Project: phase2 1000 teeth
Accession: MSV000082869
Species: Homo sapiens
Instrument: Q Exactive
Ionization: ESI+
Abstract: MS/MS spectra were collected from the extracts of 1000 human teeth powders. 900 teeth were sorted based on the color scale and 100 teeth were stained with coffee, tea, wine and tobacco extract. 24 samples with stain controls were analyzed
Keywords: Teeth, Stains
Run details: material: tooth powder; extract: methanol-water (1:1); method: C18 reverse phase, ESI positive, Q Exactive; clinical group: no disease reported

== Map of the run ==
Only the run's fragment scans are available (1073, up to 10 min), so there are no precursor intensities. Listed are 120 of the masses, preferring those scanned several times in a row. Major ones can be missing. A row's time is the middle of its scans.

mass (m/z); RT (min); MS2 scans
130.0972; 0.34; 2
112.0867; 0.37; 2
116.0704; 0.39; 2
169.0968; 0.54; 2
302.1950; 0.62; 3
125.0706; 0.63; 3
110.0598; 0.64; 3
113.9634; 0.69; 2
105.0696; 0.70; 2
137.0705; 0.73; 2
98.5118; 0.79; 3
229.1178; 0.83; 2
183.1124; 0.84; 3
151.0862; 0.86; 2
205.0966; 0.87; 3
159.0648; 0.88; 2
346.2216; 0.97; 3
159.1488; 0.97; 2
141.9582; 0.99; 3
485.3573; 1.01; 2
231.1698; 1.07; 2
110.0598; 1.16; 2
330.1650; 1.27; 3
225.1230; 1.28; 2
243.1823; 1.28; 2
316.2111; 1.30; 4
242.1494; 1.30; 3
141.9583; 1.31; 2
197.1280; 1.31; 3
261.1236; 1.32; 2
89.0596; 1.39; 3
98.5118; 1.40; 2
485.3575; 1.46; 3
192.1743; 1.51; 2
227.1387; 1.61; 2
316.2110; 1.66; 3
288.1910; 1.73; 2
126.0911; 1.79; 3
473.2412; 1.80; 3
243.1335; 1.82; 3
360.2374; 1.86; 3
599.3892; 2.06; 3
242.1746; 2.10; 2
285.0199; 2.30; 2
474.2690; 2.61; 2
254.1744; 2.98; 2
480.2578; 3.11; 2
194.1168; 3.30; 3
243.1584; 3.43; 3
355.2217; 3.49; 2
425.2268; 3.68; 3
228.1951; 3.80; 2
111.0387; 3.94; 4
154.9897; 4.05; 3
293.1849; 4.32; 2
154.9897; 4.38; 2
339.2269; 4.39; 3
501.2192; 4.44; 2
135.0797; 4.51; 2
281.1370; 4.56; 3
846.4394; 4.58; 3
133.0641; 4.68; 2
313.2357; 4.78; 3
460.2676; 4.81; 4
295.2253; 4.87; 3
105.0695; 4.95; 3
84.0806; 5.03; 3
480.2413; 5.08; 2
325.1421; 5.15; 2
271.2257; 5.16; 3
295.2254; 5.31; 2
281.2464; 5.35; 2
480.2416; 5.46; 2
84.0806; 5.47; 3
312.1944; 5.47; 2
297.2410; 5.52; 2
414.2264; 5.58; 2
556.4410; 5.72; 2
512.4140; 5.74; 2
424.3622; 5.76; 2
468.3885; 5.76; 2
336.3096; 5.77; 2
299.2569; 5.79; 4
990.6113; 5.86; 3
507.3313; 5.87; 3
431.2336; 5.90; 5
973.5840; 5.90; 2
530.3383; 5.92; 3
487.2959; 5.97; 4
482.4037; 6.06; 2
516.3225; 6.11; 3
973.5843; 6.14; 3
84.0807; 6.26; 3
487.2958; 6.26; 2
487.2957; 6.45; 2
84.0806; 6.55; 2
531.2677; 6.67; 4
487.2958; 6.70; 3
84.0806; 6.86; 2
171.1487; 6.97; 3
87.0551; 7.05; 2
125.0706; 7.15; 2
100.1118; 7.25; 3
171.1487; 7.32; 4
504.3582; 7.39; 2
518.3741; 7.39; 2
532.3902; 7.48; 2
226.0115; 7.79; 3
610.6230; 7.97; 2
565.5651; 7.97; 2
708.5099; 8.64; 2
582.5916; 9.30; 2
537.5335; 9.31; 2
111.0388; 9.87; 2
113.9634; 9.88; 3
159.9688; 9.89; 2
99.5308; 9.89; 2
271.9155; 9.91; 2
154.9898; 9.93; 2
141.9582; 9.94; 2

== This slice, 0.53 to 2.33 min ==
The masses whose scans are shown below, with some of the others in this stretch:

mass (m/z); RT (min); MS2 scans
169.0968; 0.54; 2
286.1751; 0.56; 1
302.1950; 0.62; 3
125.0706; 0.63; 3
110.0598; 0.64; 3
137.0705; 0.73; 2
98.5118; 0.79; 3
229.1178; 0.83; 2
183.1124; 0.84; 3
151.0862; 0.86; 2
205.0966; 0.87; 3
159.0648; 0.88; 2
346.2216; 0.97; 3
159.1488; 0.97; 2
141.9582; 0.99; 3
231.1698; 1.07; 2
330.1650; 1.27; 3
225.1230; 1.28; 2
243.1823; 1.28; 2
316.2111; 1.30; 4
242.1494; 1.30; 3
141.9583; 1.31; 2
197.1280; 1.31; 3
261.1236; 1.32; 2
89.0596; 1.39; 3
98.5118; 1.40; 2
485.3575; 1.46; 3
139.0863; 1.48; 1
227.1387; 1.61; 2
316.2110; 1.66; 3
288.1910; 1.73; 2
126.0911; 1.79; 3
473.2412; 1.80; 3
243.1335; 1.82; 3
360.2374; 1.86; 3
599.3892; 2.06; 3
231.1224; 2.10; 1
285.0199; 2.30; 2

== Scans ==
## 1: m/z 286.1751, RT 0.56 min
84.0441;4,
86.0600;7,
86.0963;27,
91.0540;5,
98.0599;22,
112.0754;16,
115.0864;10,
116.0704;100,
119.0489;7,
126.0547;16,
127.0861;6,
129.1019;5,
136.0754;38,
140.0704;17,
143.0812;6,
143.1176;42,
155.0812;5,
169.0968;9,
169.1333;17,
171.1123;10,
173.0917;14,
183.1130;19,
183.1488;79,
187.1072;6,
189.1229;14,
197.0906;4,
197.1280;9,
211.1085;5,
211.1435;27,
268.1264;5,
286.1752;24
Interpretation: C13H24N3O4+; most likely C13H23N3O4 as [M+H]+. No structure assigned. (p = 0.92).
Peak formulas, by exact mass:
  84.0441 C4H6NO+
  86.0600 C4H8NO+
  86.0963 C5H12N+
  91.0540 C7H7+
  98.0599 C5H8NO+
  112.0754 C6H10NO+
  115.0864 C5H11N2O+
  116.0704 C5H10NO2+
  119.0489 C8H7O+
  126.0547 C6H8NO2+
  127.0861 C6H11N2O+
  129.1019 C6H13N2O+
  136.0754 C8H10NO+
  140.0704 C7H10NO2+
  143.0812 C6H11N2O2+
  143.1176 C7H15N2O+
  155.0812 C7H11N2O2+
  169.0968 C8H13N2O2+
  169.1333 C9H17N2O+
  171.1123 C8H15N2O2+
  173.0917 C7H13N2O3+
  183.1130 C9H15N2O2+
  183.1488 C10H19N2O+
  187.1072 C8H15N2O3+
  189.1229 C8H17N2O3+
  197.0906 C9H13N2O3+
  197.1280 C10H17N2O2+
  211.1435 C11H19N2O2+
  286.1752 C13H24N3O4+ (precursor)
Chance of each structure for C13H23N3O4 [M+H]+:
  CC(C)CC(N)C(=O)NCC(=O)N1CCCC1C(=O)O 0.10
  Ile-Gly-Pro, CCC(C)C(N)C(=O)NCC(=O)N1CCCC1C(=O)O 0.05
  other 0.85

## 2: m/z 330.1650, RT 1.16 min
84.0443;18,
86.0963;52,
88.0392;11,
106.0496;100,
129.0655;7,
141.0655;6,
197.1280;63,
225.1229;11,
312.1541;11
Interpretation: Ion formula C14H24N3O6+; adduct and structure open. (p = 1.00). Likely class: Carboxylic acids and derivatives.
Peak formulas, by exact mass:
  84.0443 C4H6NO+
  86.0963 C5H12N+
  88.0392 C3H6NO2+
  106.0496 C3H8NO3+
  129.0655 C5H9N2O2+
  141.0655 C6H9N2O2+
  197.1280 C10H17N2O2+
  225.1229 C11H17N2O3+
  312.1541 C14H22N3O5+
Chance of each structure:
  Glu-Leu-Ser, CC(C)CC(NC(=O)C(N)CCC(=O)O)C(=O)NC(CO)C(=O)O as [M+H-H2O]+ 0.12
  CC(C)CC(NC(=O)C1CCC(=O)N1)C(=O)NC(CO)C(=O)O as [M+H]+ (in silico) 0.07
  Glu-Ile-Ser, CCC(C)C(NC(=O)C(N)CCC(=O)O)C(=O)NC(CO)C(=O)O as [M+H-H2O]+ 0.04
  other 0.77

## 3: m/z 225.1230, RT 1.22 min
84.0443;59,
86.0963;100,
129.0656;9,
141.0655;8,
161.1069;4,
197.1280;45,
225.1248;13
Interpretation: Ion formula C11H17N2O3+; adduct and structure open. (p = 1.00). Likely class: Carboxylic acids and derivatives.
Peak formulas, by exact mass:
  84.0443 C4H6NO+
  86.0963 C5H12N+
  129.0656 C5H9N2O2+
  141.0655 C6H9N2O2+
  161.1069 C10H13N2+
  197.1280 C10H17N2O2+
  225.1248 C11H17N2O3+ (precursor)

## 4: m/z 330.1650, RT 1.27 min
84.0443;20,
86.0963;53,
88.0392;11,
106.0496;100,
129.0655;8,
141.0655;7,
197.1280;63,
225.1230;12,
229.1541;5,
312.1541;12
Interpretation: Ion formula C14H24N3O6+; adduct and structure open. (p = 1.00). Likely class: Carboxylic acids and derivatives.
Peak formulas, by exact mass:
  84.0443 C4H6NO+
  86.0963 C5H12N+
  88.0392 C3H6NO2+
  106.0496 C3H8NO3+
  129.0655 C5H9N2O2+
  141.0655 C6H9N2O2+
  197.1280 C10H17N2O2+
  225.1230 C11H17N2O3+
  229.1541 C11H21N2O3+
  312.1541 C14H22N3O5+
Chance of each structure:
  Glu-Leu-Ser, CC(C)CC(NC(=O)C(N)CCC(=O)O)C(=O)NC(CO)C(=O)O as [M+H-H2O]+ 0.12
  CC(C)CC(NC(=O)C1CCC(=O)N1)C(=O)NC(CO)C(=O)O as [M+H]+ (in silico) 0.07
  Glu-Ile-Ser, CCC(C)C(NC(=O)C(N)CCC(=O)O)C(=O)NC(CO)C(=O)O as [M+H-H2O]+ 0.04
  other 0.77

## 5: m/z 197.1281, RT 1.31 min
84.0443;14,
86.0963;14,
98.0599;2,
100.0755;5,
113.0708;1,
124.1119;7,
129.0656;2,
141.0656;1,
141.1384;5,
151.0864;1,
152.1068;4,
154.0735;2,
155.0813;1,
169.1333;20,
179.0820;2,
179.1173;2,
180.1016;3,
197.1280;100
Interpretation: Ion formula C10H17N2O2+; adduct and structure open. (p = 1.00).
Peak formulas, by exact mass:
  84.0443 C4H6NO+
  86.0963 C5H12N+
  98.0599 C5H8NO+
  100.0755 C5H10NO+
  113.0708 C5H9N2O+
  124.1119 C8H14N+
  129.0656 C5H9N2O2+
  141.0656 C6H9N2O2+
  141.1384 C8H17N2+
  151.0864 C8H11N2O+
  152.1068 C9H14NO+
  154.0735 C7H10N2O2+•
  155.0813 C7H11N2O2+
  169.1333 C9H17N2O+
  179.1173 C10H15N2O+
  180.1016 C10H14NO2+
  197.1280 C10H17N2O2+ (precursor)

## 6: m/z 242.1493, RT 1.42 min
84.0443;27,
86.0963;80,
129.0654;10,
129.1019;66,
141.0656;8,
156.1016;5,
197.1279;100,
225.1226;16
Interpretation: Ion formula C11H20N3O3+; adduct and structure open. (p = 1.00). Likely class: Carboxylic acids and derivatives.
Peak formulas, by exact mass:
  84.0443 C4H6NO+
  86.0963 C5H12N+
  129.0654 C5H9N2O2+
  129.1019 C6H13N2O+
  141.0656 C6H9N2O2+
  156.1016 C8H14NO2+
  197.1279 C10H17N2O2+
  225.1226 C11H17N2O3+

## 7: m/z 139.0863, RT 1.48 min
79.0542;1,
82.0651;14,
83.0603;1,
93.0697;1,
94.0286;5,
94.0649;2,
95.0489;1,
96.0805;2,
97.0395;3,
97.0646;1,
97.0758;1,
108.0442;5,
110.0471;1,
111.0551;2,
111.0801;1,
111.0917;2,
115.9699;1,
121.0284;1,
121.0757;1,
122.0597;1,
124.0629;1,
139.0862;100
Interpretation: Ion formula C7H11N2O+; adduct and structure open. (p = 1.00).
Peak formulas, by exact mass:
  79.0542 C6H7+
  82.0651 C5H8N+
  83.0603 C4H7N2+
  94.0286 C5H4NO+
  94.0649 C6H8N+
  95.0489 C6H7O+
  96.0805 C6H10N+
  97.0395 C4H5N2O+
  97.0646 C6H9O+
  97.0758 C5H9N2+
  108.0442 C6H6NO+
  111.0551 C5H7N2O+
  111.0917 C6H11N2+
  121.0757 C7H9N2+
  122.0597 C7H8NO+
  139.0862 C7H11N2O+ (precursor)

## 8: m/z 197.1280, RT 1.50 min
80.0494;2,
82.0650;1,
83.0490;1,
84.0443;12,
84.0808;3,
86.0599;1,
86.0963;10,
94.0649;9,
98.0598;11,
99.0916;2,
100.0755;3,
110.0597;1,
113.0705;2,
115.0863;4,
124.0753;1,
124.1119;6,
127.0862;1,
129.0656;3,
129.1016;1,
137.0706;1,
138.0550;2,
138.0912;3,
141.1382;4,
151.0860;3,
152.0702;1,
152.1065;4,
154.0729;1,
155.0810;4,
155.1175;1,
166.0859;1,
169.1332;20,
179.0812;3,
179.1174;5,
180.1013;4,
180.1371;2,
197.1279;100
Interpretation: Ion formula C10H17N2O2+; adduct and structure open. (p = 0.98).
Peak formulas, by exact mass:
  80.0494 C5H6N+
  82.0650 C5H8N+
  83.0490 C5H7O+
  84.0443 C4H6NO+
  84.0808 C5H10N+
  86.0599 C4H8NO+
  86.0963 C5H12N+
  94.0649 C6H8N+
  98.0598 C5H8NO+
  99.0916 C5H11N2+
  100.0755 C5H10NO+
  110.0597 C6H8NO+
  113.0705 C5H9N2O+
  115.0863 C5H11N2O+
  124.0753 C7H10NO+
  124.1119 C8H14N+
  127.0862 C6H11N2O+
  129.0656 C5H9N2O2+
  129.1016 C6H13N2O+
  137.0706 C7H9N2O+
  138.0550 C7H8NO2+
  138.0912 C8H12NO+
  141.1382 C8H17N2+
  151.0860 C8H11N2O+
  152.0702 C8H10NO2+
  152.1065 C9H14NO+
  155.0810 C7H11N2O2+
  155.1175 C8H15N2O+
  166.0859 C9H12NO2+
  169.1332 C9H17N2O+
  179.1174 C10H15N2O+
  180.1013 C10H14NO2+
  197.1279 C10H17N2O2+ (precursor)

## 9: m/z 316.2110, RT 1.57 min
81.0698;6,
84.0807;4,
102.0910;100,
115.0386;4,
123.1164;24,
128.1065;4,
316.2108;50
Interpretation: C16H30NO5+; most likely C16H29NO5 as [M+H]+. No structure assigned. (p = 0.91). Likely class: Fatty Acyls.
Peak formulas, by exact mass:
  81.0698 C6H9+
  84.0807 C5H10N+
  102.0910 C5H12NO+
  115.0386 C5H7O3+
  123.1164 C9H15+
  128.1065 C7H14NO+
  316.2108 C16H30NO5+ (precursor)
Chance of each structure for C16H29NO5 [M+H]+:
  COC(=O)CCC(=O)OCCN1C(C)(C)CC(O)CC1(C)C 0.11
  CC1(C)CC(OC(=O)CCCC(=O)O)CC(C)(C)N1CCO (in silico) 0.03
  COC(=O)CCC(=O)OC1CC(C)(C)N(CCO)C(C)(C)C1 (in silico) 0.03
  other 0.83

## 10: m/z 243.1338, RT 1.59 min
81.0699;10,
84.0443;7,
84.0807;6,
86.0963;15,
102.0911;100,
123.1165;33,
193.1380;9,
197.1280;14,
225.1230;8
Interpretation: C11H19N2O4+; most likely C11H18N2O4 as [M+H]+. No structure assigned. (p = 0.90). Likely class: Carboxylic acids and derivatives.
Peak formulas, by exact mass:
  81.0699 C6H9+
  84.0443 C4H6NO+
  84.0807 C5H10N+
  86.0963 C5H12N+
  102.0911 C5H12NO+
  123.1165 C9H15+
  197.1280 C10H17N2O2+
  225.1230 C11H17N2O3+
Chance of each structure for C11H18N2O4 [M+H]+:
  CC(C)CC1NC(=O)C(CCC(=O)O)NC1=O 0.15
  Pyroglutamylleucine, CC(C)CC(NC(=O)C1CCC(=O)N1)C(=O)O 0.06
  3-(5-butan-2-yl-3,6-dioxopiperazin-2-yl)propanoic acid, CCC(C)C1NC(=O)C(CCC(=O)O)NC1=O 0.04
  PyroglutamylIsoleucine, CCC(C)C(NC(=O)C1CCC(=O)N1)C(=O)O 0.03
  other 0.72

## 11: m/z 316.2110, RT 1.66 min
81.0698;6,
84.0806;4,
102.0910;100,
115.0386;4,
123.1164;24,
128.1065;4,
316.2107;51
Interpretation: C16H30NO5+; most likely C16H29NO5 as [M+H]+. No structure assigned. (p = 0.91). Likely class: Fatty Acyls.
Peak formulas, by exact mass:
  81.0698 C6H9+
  84.0806 C5H10N+
  102.0910 C5H12NO+
  115.0386 C5H7O3+
  123.1164 C9H15+
  128.1065 C7H14NO+
  316.2107 C16H30NO5+ (precursor)
Chance of each structure for C16H29NO5 [M+H]+:
  COC(=O)CCC(=O)OCCN1C(C)(C)CC(O)CC1(C)C 0.11
  CC1(C)CC(OC(=O)CCCC(=O)O)CC(C)(C)N1CCO (in silico) 0.03
  COC(=O)CCC(=O)OC1CC(C)(C)N(CCO)C(C)(C)C1 (in silico) 0.03
  other 0.83

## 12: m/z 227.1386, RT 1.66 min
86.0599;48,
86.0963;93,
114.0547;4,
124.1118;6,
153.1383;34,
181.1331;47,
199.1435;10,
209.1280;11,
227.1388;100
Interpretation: C11H19N2O3+; most likely C11H18N2O3 as [M+H]+. No structure assigned. (p = 0.98). Likely class: Carboxylic acids and derivatives.
Peak formulas, by exact mass:
  86.0599 C4H8NO+
  86.0963 C5H12N+
  114.0547 C5H8NO2+
  124.1118 C8H14N+
  153.1383 C9H17N2+
  181.1331 C10H17N2O+
  199.1435 C10H19N2O2+
  209.1280 C11H17N2O2+
  227.1388 C11H19N2O3+ (precursor)
Chance of each structure for C11H18N2O3 [M+H]+:
  CC(C)CC1NC(=O)C2C(O)CCN2C1=O 0.27
  cyclo(L-Leu-L-4-Hyp), CC(C)CC1NC(=O)C2CC(O)CN2C1=O 0.12
  cyclo(2-Hydroxy-Pro-Leu), CC(C)CC1NC(=O)C2(O)CCCN2C1=O 0.09
  CCC(C)C1NC(=O)C2C(O)CCN2C1=O 0.06
  CC(C)CC1N=C(O)C2CCC(O)N2C1=O 0.06
  other 0.40

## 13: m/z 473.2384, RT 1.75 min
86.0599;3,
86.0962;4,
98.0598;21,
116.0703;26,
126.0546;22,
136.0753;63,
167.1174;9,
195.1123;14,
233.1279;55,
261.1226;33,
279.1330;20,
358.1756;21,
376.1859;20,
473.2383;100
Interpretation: C24H33N4O6+; most likely C24H32N4O6 as [M+H]+. No structure assigned. (p = 0.99). Likely class: Polypeptides.
Peak formulas, by exact mass:
  86.0599 C4H8NO+
  86.0962 C5H12N+
  98.0598 C5H8NO+
  116.0703 C5H10NO2+
  126.0546 C6H8NO2+
  136.0753 C8H10NO+
  167.1174 C9H15N2O+
  195.1123 C10H15N2O2+
  233.1279 C13H17N2O2+
  261.1226 C14H17N2O3+
  279.1330 C14H19N2O4+
  358.1756 C19H24N3O4+
  376.1859 C19H26N3O5+
  473.2383 C24H33N4O6+ (precursor)
Chance of each structure for C24H32N4O6 [M+H]+:
  O=C(O)C1CCCN1C(=O)C(Cc1ccc(O)cc1)NC(=O)C1CCCN1C(=O)C1CCCN1 (in silico) 0.23
  other 0.77

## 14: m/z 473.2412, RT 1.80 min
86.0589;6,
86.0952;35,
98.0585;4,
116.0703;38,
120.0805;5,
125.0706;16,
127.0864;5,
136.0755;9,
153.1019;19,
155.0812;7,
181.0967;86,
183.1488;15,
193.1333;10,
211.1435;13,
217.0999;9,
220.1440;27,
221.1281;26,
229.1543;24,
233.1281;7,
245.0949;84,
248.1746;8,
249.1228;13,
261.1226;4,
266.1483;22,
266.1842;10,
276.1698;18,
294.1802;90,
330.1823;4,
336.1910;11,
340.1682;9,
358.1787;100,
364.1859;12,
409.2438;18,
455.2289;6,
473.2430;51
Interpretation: C21H37N4O6S+; most likely C21H36N4O6S as [M+H]+. No structure assigned. (p = 0.97). Likely class: Polypeptides.
Peak formulas, by exact mass:
  116.0703 C5H10NO2+
  120.0805 C8H10N+
  125.0706 C6H9N2O+
  127.0864 C6H11N2O+
  136.0755 C8H10NO+
  153.1019 C8H13N2O+
  155.0812 C7H11N2O2+
  181.0967 C9H13N2O2+
  183.1488 C10H19N2O+
  193.1333 C11H17N2O+
  211.1435 C11H19N2O2+
  220.1440 C12H18N3O+
  221.1281 C12H17N2O2+
  229.1543 C11H21N2O3+
  233.1281 C13H17N2O2+
  248.1746 C14H22N3O+
  249.1228 C13H17N2O3+
  261.1226 C14H17N2O3+
  266.1483 C13H20N3O3+
  276.1698 C15H22N3O2+
  294.1802 C15H24N3O3+
  336.1910 C17H26N3O4+
  340.1682 C16H26N3O3S+
  358.1787 C16H28N3O4S+
  364.1859 C18H26N3O5+
  409.2438 C20H33N4O5+
  473.2430 C21H37N4O6S+ (precursor)
Chance of each structure for C21H36N4O6S [M+H]+:
  CC(C)CC(NC(=O)C1CCCN1C(=O)C(N)CCS(C)=O)C(=O)N1CCCC1C(=O)O (in silico) 0.15
  CCC(C)C(NC(=O)C1CCCN1C(=O)C(N)CCS(C)=O)C(=O)N1CCCC1C(=O)O (in silico) 0.05
  other 0.80

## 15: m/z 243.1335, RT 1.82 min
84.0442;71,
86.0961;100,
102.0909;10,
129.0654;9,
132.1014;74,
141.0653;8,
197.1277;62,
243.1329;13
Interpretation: Ion formula C11H19N2O4+; adduct and structure open. (p = 1.00). Likely class: Carboxylic acids and derivatives.
Peak formulas, by exact mass:
  84.0442 C4H6NO+
  86.0961 C5H12N+
  102.0909 C5H12NO+
  129.0654 C5H9N2O2+
  132.1014 C6H14NO2+
  141.0653 C6H9N2O2+
  197.1277 C10H17N2O2+
  243.1329 C11H19N2O4+ (precursor)

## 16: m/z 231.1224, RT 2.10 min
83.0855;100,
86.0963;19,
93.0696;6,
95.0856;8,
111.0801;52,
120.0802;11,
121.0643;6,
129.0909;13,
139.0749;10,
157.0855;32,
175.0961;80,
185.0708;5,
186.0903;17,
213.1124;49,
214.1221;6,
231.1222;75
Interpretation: C11H19O5+ fits the precursor's mass; [M+H]+ of C11H18O5. Structure not assigned.
Peak formulas, by exact mass:
  83.0855 C6H11+
  93.0696 C7H9+
  95.0856 C7H11+
  111.0801 C7H11O+
  121.0643 C8H9O+
  129.0909 C7H13O2+
  139.0749 C8H11O2+
  157.0855 C8H13O3+
  175.0961 C8H15O4+
  213.1124 C11H17O4+
  231.1222 C11H19O5+ (precursor)

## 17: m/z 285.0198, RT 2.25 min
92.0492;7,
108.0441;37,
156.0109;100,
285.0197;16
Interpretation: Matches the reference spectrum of Sulfachloropyridazine. Formula C10H9ClN4O2S, ion [M+H]+, structure Nc1ccc(S(=O)(=O)Nc2ccc(Cl)nn2)cc1. Belongs to Benzene and substituted derivatives.
Peak formulas, by exact mass:
  92.0492 C6H6N+
  108.0441 C6H6NO+
  156.0109 C6H6NO2S+
  285.0197 C10H10ClN4O2S+ (precursor)

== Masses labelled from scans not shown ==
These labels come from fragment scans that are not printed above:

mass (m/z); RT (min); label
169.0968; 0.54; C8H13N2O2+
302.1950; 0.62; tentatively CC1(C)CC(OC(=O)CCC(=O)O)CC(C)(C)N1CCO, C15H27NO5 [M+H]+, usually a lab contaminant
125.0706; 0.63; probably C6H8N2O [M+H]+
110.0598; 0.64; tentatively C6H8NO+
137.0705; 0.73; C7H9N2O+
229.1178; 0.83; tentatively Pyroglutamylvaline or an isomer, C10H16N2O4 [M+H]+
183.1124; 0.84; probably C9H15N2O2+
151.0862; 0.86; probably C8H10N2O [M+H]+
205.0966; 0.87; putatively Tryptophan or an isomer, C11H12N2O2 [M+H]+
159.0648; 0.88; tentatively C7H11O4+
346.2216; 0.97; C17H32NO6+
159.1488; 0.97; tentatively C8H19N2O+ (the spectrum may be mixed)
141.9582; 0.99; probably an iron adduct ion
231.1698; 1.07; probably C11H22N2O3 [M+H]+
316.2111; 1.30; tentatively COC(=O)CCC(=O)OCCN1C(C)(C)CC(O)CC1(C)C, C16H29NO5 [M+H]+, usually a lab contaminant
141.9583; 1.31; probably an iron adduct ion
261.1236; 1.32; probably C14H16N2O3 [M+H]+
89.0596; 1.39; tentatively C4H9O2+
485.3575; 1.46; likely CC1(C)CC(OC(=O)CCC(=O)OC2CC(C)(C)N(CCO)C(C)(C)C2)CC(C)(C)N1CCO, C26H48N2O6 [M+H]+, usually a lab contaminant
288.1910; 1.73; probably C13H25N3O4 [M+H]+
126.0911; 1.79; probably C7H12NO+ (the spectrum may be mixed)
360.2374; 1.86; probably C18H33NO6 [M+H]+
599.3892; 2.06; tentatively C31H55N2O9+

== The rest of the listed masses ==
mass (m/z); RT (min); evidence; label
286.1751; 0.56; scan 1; probably C13H23N3O4 [M+H]+
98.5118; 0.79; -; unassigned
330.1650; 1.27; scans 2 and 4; C14H24N3O6+
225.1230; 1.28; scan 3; C11H17N2O3+
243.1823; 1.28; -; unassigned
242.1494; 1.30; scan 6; C11H20N3O3+
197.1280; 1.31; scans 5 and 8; C10H17N2O2+
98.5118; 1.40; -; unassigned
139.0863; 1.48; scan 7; C7H11N2O+
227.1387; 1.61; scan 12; probably C11H18N2O3 [M+H]+
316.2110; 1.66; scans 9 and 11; probably C16H29NO5 [M+H]+
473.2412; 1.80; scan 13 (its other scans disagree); probably C24H32N4O6 [M+H]+
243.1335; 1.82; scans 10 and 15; probably C11H18N2O4 [M+H]+
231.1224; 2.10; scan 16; probably C11H18O5 [M+H]+
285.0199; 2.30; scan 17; putatively Sulfachloropyridazine, C10H9ClN4O2S [M+H]+, often an added standard